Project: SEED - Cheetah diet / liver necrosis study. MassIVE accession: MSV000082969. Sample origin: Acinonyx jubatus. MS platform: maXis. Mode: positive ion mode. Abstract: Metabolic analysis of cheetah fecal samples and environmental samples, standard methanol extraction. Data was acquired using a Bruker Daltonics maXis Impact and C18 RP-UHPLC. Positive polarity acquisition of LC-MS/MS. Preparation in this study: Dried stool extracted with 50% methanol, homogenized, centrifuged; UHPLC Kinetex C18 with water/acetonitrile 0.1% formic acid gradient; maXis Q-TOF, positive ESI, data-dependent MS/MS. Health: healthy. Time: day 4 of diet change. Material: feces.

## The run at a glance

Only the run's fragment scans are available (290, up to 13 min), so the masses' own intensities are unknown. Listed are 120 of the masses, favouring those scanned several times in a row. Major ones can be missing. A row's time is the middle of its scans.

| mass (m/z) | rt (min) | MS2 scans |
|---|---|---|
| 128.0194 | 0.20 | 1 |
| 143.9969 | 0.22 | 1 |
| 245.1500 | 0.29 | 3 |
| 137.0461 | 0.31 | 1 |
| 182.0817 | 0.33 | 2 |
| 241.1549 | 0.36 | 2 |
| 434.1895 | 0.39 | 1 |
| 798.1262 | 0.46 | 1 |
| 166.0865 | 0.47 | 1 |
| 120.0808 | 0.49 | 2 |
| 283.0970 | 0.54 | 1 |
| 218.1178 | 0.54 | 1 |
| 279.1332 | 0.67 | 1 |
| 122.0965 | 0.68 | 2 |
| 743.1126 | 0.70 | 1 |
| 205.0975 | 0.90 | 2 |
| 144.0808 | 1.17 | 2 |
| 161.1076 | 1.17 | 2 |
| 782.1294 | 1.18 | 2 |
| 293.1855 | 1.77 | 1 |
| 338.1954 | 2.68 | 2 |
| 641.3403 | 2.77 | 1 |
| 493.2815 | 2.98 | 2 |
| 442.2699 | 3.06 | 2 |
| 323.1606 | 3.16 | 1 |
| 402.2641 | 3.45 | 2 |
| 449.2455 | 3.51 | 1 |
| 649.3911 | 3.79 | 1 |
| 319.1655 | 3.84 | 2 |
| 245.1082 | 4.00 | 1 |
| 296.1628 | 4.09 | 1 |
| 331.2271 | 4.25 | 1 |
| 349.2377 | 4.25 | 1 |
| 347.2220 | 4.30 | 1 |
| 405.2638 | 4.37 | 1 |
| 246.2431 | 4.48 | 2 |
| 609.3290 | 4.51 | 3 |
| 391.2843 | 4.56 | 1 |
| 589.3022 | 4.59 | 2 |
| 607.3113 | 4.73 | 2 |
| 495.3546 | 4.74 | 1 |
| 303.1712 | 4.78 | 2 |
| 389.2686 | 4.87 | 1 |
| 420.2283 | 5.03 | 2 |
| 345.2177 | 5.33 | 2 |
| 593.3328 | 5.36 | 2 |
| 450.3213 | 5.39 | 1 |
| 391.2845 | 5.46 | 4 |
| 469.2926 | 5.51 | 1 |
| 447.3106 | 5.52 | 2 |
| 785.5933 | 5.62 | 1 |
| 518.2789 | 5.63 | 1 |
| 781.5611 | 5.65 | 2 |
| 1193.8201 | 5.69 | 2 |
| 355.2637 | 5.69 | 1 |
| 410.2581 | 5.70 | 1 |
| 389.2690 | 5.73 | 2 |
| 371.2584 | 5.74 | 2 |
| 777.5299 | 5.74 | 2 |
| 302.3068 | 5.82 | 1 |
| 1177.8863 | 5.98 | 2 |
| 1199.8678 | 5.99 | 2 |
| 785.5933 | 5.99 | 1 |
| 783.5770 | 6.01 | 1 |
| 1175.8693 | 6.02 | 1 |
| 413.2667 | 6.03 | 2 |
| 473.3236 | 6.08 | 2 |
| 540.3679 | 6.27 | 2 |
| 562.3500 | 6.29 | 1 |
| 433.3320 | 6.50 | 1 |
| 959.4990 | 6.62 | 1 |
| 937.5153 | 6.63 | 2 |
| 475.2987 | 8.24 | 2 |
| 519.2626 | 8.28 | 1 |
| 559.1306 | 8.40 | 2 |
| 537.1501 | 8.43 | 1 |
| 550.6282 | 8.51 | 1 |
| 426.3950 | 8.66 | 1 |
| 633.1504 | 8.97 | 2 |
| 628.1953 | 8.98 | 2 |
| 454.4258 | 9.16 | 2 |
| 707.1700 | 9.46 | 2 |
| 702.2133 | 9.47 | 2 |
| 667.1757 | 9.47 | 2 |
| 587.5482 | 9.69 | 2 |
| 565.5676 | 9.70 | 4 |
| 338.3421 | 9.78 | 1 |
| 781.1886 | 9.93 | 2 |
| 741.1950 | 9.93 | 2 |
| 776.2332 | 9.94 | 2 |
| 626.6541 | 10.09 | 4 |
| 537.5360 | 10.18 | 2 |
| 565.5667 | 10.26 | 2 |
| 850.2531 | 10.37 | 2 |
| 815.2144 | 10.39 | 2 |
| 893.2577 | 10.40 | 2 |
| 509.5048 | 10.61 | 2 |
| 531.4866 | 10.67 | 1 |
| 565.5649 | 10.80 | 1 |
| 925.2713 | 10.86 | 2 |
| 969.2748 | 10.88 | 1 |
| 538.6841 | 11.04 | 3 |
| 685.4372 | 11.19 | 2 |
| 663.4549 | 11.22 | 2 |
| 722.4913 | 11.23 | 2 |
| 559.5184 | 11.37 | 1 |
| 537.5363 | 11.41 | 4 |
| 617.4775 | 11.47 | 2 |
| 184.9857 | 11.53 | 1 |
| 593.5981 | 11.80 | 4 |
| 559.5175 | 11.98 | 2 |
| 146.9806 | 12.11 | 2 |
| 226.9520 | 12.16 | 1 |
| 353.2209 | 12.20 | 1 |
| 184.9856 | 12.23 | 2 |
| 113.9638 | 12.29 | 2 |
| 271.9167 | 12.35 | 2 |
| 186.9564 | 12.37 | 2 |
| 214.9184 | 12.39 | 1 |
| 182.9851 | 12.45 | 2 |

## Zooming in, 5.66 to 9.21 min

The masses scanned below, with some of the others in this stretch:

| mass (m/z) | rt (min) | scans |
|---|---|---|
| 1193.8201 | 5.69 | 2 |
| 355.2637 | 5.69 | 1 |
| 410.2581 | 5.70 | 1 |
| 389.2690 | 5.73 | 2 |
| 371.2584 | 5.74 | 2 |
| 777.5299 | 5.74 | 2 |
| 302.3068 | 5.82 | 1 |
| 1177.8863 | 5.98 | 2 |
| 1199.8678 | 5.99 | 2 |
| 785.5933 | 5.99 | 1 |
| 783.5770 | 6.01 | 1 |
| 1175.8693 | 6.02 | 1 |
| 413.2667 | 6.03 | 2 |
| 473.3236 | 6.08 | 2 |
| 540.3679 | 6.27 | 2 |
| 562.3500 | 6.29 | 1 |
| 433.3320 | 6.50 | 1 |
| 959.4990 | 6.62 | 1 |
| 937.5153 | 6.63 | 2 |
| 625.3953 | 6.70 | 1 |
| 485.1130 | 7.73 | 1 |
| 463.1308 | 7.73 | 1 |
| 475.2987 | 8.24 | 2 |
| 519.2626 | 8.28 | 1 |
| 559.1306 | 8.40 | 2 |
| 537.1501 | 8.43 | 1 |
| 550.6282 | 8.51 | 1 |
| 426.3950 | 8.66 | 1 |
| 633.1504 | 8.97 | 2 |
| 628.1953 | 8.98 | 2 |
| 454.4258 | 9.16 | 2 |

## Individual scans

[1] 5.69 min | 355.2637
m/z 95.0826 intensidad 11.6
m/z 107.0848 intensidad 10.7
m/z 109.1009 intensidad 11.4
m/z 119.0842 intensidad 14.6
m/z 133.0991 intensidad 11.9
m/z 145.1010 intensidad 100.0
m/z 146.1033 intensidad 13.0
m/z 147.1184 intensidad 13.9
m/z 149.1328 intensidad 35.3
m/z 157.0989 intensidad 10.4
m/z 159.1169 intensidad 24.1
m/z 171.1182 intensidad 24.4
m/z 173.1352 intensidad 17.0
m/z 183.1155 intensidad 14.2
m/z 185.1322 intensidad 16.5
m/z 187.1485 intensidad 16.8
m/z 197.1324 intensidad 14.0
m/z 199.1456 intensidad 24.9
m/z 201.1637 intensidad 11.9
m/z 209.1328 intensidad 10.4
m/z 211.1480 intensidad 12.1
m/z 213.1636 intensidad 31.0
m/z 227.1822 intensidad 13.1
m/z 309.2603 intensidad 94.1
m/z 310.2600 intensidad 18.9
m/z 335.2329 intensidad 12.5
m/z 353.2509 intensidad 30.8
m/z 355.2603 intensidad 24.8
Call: The ion is C24H35O2+. A better scan would help confirm this.

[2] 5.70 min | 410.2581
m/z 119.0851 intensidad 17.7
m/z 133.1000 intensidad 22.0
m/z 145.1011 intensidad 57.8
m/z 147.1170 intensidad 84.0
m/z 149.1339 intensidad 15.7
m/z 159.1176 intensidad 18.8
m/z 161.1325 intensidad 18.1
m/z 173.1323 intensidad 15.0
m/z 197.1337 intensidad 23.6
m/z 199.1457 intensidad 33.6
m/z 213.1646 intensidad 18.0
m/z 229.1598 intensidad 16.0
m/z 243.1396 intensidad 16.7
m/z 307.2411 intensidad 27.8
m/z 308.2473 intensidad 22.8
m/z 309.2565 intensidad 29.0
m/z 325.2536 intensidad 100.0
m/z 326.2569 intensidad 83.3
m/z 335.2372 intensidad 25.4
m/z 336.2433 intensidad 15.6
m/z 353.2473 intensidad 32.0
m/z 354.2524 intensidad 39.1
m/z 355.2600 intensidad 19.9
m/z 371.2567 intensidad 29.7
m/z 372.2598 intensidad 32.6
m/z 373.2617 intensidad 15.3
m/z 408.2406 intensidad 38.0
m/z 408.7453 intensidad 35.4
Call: Small ions: 173.1323 C13H17+, 161.1325 C12H17+, 159.1176 C12H15+, 147.1170 C11H15+, 145.1011 C11H13+, 119.0851 C9H11+.

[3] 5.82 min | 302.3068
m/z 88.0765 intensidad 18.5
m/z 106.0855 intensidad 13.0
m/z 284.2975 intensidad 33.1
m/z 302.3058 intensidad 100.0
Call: The ion is C18H40NO2+. A better scan would help confirm this.

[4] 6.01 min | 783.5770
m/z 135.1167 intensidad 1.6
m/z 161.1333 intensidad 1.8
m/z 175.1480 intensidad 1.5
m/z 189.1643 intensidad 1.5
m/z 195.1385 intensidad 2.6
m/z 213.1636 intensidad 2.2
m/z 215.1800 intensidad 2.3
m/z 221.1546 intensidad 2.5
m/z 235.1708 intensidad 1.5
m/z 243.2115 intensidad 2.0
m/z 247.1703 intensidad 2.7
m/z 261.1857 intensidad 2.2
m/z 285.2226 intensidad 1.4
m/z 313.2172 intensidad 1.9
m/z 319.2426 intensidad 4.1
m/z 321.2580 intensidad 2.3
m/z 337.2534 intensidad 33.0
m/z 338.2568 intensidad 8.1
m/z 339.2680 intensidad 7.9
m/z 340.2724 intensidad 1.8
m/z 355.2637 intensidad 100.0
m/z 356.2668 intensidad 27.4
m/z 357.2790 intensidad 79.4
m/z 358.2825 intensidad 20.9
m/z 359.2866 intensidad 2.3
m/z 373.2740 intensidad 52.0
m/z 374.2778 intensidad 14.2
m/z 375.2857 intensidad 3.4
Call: Tentatively CC(CCC(=O)O)C1CCC2C3C(O)CC4CC(OC(=O)CCC(C)C5CCC6C7C(O)CC8CC(O)CCC8(C)C7CC(O)C56C)CCC4(C)C3CCC12C or a related isomer (C48H78O8, [M+H]+).
Fragment ions: m/z 319.2426 C24H31+; m/z 337.2534 C24H33O+; m/z 339.2680 C24H35O+; m/z 355.2637 C24H35O2+; m/z 357.2790 C24H37O2+; m/z 373.2740 C24H37O3+
Ranked candidates for C48H78O8 [M+H]+: CC(CCC(=O)O)C1CCC2C3C(O)CC4CC(OC(=O)CCC(C)C5CCC6C7C(O)CC8CC(O)CCC8(C)C7CC(O)C56C)CCC4(C)C3CCC12C 0.38; CC(CCC(=O)OC1CCC2(C)C(C1)CC(O)C1C2CC(O)C2(C)C(C(C)CCC(=O)O)CCC12)C1CCC2C3CCC4CC(O)CCC4(C)C3CC(O)C12C 0.10; CC(CCC(=O)OC1CCC2(C)C(C1)CC(O)C1C2CC(O)C2(C)C(C(C)CCC(=O)O)CCC12)C1CCC2C3C(O)CC4CC(O)CCC4(C)C3CCC12C 0.07; not listed 0.45

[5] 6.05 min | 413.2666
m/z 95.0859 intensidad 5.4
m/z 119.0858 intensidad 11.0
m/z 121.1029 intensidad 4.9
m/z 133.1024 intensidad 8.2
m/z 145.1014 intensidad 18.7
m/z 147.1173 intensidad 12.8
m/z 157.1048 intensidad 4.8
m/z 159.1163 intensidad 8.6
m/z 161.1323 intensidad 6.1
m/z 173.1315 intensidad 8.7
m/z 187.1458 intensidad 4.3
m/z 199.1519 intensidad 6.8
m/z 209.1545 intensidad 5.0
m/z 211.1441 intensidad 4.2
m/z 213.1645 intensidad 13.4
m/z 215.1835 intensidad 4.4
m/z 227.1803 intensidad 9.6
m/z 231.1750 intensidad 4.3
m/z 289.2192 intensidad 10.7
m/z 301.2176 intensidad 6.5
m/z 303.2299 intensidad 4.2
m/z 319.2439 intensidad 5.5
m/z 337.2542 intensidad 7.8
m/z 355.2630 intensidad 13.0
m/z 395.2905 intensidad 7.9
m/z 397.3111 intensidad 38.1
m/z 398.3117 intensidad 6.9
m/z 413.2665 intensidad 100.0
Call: C24H38NaO4+; most likely C24H38O4 as [M+Na]+. No structure assigned. Likely class: Steroids and steroid derivatives.
Fragment ions: m/z 95.0859 C7H11+; m/z 119.0858 C9H11+; m/z 145.1014 C11H13+; m/z 147.1173 C11H15+; m/z 159.1163 C12H15+; m/z 161.1323 C12H17+; m/z 209.1545 C13H21O2+; m/z 213.1645 C16H21+; m/z 227.1803 C17H23+; m/z 231.1750 C16H23O+; m/z 301.2176 C20H29O2+; m/z 303.2299 C18H32NaO2+; m/z 337.2542 C24H33O+; m/z 355.2630 C24H35O2+; m/z 413.2665 C24H38NaO4+ precursor
Ranked candidates for C24H38O4 [M+Na]+: Apocholic acid, CC(CCC(=O)O)C1CCC2=C3CCC4CC(O)CCC4(C)C3CC(O)C21C 0.29; 7alpha,12alpha-Dihydroxy-5beta-chol-2-en-24-oic Acid, CC(CCC(=O)O)C1CCC2C3C(O)CC4CC=CCC4(C)C3CC(O)C12C 0.05; not listed 0.66

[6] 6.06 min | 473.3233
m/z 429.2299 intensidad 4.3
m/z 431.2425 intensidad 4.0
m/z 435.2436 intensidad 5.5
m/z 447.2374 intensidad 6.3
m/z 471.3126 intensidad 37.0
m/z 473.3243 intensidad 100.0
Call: Ion formula probably C27H46NaO5+. A better scan would help confirm this.

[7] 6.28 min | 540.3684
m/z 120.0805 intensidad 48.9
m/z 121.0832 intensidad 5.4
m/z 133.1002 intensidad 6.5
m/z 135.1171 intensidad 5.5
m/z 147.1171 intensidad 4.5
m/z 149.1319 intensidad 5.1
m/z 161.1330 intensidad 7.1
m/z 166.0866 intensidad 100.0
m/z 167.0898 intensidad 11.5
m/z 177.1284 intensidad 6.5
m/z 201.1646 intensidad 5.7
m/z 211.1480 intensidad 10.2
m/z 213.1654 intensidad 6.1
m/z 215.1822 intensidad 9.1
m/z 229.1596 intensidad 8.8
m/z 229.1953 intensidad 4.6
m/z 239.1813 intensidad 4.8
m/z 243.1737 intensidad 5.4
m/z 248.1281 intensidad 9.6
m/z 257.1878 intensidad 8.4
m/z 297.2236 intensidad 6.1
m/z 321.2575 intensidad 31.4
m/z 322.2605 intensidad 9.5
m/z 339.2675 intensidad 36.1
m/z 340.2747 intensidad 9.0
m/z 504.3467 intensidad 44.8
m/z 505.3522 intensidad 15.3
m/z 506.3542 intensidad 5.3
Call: Likely Phe-DCA, CC(CCC(=O)NC(Cc1ccccc1)C(=O)O)C1CCC2C3CCC4CC(O)CCC4(C)C3CC(O)C12C (C33H49NO5, [M+H]+). Likely class: Steroids and steroid derivatives.
Fragment ions: m/z 120.0805 C8H10N+ phenylalanine immonium; m/z 135.1171 C10H15+; m/z 147.1171 C11H15+; m/z 149.1319 C11H17+; m/z 161.1330 C12H17+; m/z 166.0866 C9H12NO2+; m/z 177.1284 C12H17O+; m/z 201.1646 C15H21+; m/z 211.1480 C16H19+; m/z 229.1596 C16H21O+; m/z 229.1953 C17H25+; m/z 243.1737 C17H23O+; m/z 248.1281 C14H18NO3+; m/z 321.2575 C24H33+; m/z 339.2675 C24H35O+; m/z 504.3467 C33H46NO3+ loss of 2 H2O
Ranked candidates for C33H49NO5 [M+H]+: Phe-DCA, CC(CCC(=O)NC(Cc1ccccc1)C(=O)O)C1CCC2C3CCC4CC(O)CCC4(C)C3CC(O)C12C 0.72; Phenylalanine conjugated chenodeoxycholic acid, CC(CCC(=O)NC(Cc1ccccc1)C(=O)O)C1CCC2C3C(O)CC4CC(O)CCC4(C)C3CCC12C 0.04; not listed 0.24

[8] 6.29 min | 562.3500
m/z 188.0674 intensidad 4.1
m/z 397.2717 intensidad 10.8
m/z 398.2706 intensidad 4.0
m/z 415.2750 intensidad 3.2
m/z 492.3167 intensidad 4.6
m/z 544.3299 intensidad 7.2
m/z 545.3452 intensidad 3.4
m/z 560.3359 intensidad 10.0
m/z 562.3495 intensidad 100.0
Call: Appears at about the same time as scan 7, and together they fit one molecule, C33H49NO5, as [M+H]+ there and [M+Na]+ here. Without that clue: [M+Na]+ of C33H49NO5; probably Phenylalanine conjugated chenodeoxycholic acid, CC(CCC(=O)NC(Cc1ccccc1)C(=O)O)C1CCC2C3C(O)CC4CC(O)CCC4(C)C3CCC12C or a near isomer.

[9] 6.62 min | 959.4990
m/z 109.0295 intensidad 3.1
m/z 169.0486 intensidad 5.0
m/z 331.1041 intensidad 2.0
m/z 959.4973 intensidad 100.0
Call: The ion is C49H76NaO17+. Another ion of the same compound would help confirm this.

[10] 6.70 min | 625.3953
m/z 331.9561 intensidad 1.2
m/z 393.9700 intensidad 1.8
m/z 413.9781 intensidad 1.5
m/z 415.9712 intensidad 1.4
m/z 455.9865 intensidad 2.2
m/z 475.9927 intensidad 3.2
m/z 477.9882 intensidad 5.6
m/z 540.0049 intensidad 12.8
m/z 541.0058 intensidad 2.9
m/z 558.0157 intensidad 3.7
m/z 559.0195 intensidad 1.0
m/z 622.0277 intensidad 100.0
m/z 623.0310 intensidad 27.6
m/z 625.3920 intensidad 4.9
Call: Ion formula probably C34H57O10+. The call may need more than this one scan. Much of the strong signal is not assigned to this ion.

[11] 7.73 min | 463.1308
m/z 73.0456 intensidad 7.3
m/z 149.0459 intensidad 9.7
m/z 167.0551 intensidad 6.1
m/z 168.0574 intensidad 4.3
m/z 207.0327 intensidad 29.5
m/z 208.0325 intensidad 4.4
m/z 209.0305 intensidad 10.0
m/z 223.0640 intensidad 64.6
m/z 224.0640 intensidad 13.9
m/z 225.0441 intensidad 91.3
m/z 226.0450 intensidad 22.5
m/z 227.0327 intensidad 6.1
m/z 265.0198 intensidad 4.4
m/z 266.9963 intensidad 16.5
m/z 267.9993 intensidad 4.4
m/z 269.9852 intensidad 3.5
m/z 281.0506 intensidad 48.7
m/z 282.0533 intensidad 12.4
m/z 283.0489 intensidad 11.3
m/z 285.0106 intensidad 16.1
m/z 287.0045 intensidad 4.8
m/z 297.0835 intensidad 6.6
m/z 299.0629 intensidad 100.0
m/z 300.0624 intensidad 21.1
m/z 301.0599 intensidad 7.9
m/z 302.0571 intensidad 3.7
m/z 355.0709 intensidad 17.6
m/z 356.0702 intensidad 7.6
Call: Small ions: 149.0459 C6H5N4O+. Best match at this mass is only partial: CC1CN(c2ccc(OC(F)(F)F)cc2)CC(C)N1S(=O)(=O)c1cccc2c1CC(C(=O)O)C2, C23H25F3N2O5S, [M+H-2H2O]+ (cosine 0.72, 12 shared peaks).

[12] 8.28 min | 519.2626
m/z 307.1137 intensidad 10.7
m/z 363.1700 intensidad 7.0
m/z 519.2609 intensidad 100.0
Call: Ion formula probably C32H36N2NaO3+. Another ion of the same compound would help confirm this.

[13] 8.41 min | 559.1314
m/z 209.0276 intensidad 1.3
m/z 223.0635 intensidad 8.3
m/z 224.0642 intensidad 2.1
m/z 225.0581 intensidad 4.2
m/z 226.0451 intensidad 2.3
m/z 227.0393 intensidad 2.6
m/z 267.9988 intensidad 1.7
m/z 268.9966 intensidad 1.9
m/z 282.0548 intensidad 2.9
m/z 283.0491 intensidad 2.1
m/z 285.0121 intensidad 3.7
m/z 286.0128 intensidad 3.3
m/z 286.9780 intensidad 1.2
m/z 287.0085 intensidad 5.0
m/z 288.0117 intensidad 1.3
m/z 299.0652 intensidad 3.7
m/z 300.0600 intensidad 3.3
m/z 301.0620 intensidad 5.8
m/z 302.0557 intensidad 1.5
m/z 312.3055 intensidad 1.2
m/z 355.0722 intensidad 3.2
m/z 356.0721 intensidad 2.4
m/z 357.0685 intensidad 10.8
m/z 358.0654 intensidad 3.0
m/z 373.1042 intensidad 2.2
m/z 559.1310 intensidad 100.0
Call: Reads as siloxane background ion. A better scan would help confirm this.

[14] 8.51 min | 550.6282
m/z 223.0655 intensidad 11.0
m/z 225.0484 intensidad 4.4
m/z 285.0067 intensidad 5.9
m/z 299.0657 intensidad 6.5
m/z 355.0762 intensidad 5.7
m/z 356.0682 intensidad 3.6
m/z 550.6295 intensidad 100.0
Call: Reads as siloxane background ion.

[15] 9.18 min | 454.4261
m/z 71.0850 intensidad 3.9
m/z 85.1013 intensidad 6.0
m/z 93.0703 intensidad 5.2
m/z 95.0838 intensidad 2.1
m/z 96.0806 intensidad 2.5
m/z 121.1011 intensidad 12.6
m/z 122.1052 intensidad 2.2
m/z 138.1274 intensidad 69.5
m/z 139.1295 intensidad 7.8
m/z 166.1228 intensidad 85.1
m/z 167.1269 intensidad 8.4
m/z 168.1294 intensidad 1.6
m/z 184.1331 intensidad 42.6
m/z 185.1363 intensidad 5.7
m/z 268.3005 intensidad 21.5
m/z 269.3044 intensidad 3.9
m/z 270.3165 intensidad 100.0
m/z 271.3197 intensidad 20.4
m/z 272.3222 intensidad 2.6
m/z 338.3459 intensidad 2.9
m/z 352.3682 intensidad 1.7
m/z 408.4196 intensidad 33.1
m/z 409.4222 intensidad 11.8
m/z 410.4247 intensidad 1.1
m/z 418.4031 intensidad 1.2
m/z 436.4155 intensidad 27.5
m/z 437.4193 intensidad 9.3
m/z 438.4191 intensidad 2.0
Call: Tentatively 10-(octadecylamino)-10-oxodecanoic acid, CCCCCCCCCCCCCCCCCCNC(=O)CCCCCCCCC(=O)O or a related isomer (C28H55NO3, [M+H]+). Likely class: Fatty Acyls.
Fragment ions: m/z 85.1013 C6H13+; m/z 93.0703 C7H9+; m/z 121.1011 C9H13+; m/z 138.1274 C9H16N+; m/z 166.1228 C10H16NO+; m/z 184.1331 C10H18NO2+; m/z 268.3005 C18H38N+; m/z 270.3165 C18H40N+; m/z 408.4196 C27H54NO+ loss of CH2O2; m/z 436.4155 C28H54NO2+ loss of H2O

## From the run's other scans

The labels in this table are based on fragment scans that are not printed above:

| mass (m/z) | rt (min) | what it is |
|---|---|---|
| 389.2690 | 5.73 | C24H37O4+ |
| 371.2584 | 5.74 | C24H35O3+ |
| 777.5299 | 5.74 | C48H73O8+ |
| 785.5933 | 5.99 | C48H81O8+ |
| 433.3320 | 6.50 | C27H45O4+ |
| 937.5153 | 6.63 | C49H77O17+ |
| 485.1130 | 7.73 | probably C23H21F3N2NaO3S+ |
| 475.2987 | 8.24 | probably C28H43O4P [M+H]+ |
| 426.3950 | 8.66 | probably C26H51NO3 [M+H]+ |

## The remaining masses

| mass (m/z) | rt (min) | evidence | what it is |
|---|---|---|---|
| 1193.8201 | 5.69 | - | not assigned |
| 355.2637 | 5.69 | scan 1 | probably C24H35O2+ |
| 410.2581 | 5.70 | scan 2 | not assigned |
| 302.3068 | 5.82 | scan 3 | probably C18H40NO2+ |
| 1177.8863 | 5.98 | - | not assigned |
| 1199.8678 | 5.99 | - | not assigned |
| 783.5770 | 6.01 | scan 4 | tentatively CC(CCC(=O)O)C1CCC2C3C(O)CC4CC(OC(=O)CCC(C)C5CCC6C7C(O)CC8CC(O)CCC8(C)C7CC(O)C56C)CCC4(C)C3CCC12C or an isomer, C48H78O8 [M+H]+ |
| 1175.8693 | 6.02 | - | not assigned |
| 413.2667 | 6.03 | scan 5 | probably C24H38O4 [M+Na]+ |
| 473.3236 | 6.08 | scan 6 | tentatively C27H46NaO5+ |
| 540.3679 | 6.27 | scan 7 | likely Phe-DCA, C33H49NO5 [M+H]+ |
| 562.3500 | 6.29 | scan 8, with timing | likely Phenylalanine conjugated chenodeoxycholic acid or an isomer, C33H49NO5 [M+Na]+, though it may just be [M+Na]+ of the molecule that gives 540.3679 (likely Phe-DCA) |
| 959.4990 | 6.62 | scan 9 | probably C49H76NaO17+ |
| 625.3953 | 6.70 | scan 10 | tentatively C34H57O10+ (the spectrum may be mixed) |
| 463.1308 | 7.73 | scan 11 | not assigned |
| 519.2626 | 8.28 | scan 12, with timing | tentatively C32H36N2NaO3+, though it may just be [M+2Na-H]+ of the molecule that gives 475.2987 (C28H43O4P) |
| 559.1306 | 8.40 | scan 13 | probably a siloxane background ion |
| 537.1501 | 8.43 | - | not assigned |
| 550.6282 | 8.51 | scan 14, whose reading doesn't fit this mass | not assigned |
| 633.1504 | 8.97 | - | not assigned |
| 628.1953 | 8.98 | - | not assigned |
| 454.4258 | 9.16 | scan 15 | tentatively 10-(octadecylamino)-10-oxodecanoic acid or an isomer, C28H55NO3 [M+H]+, usually a lab contaminant |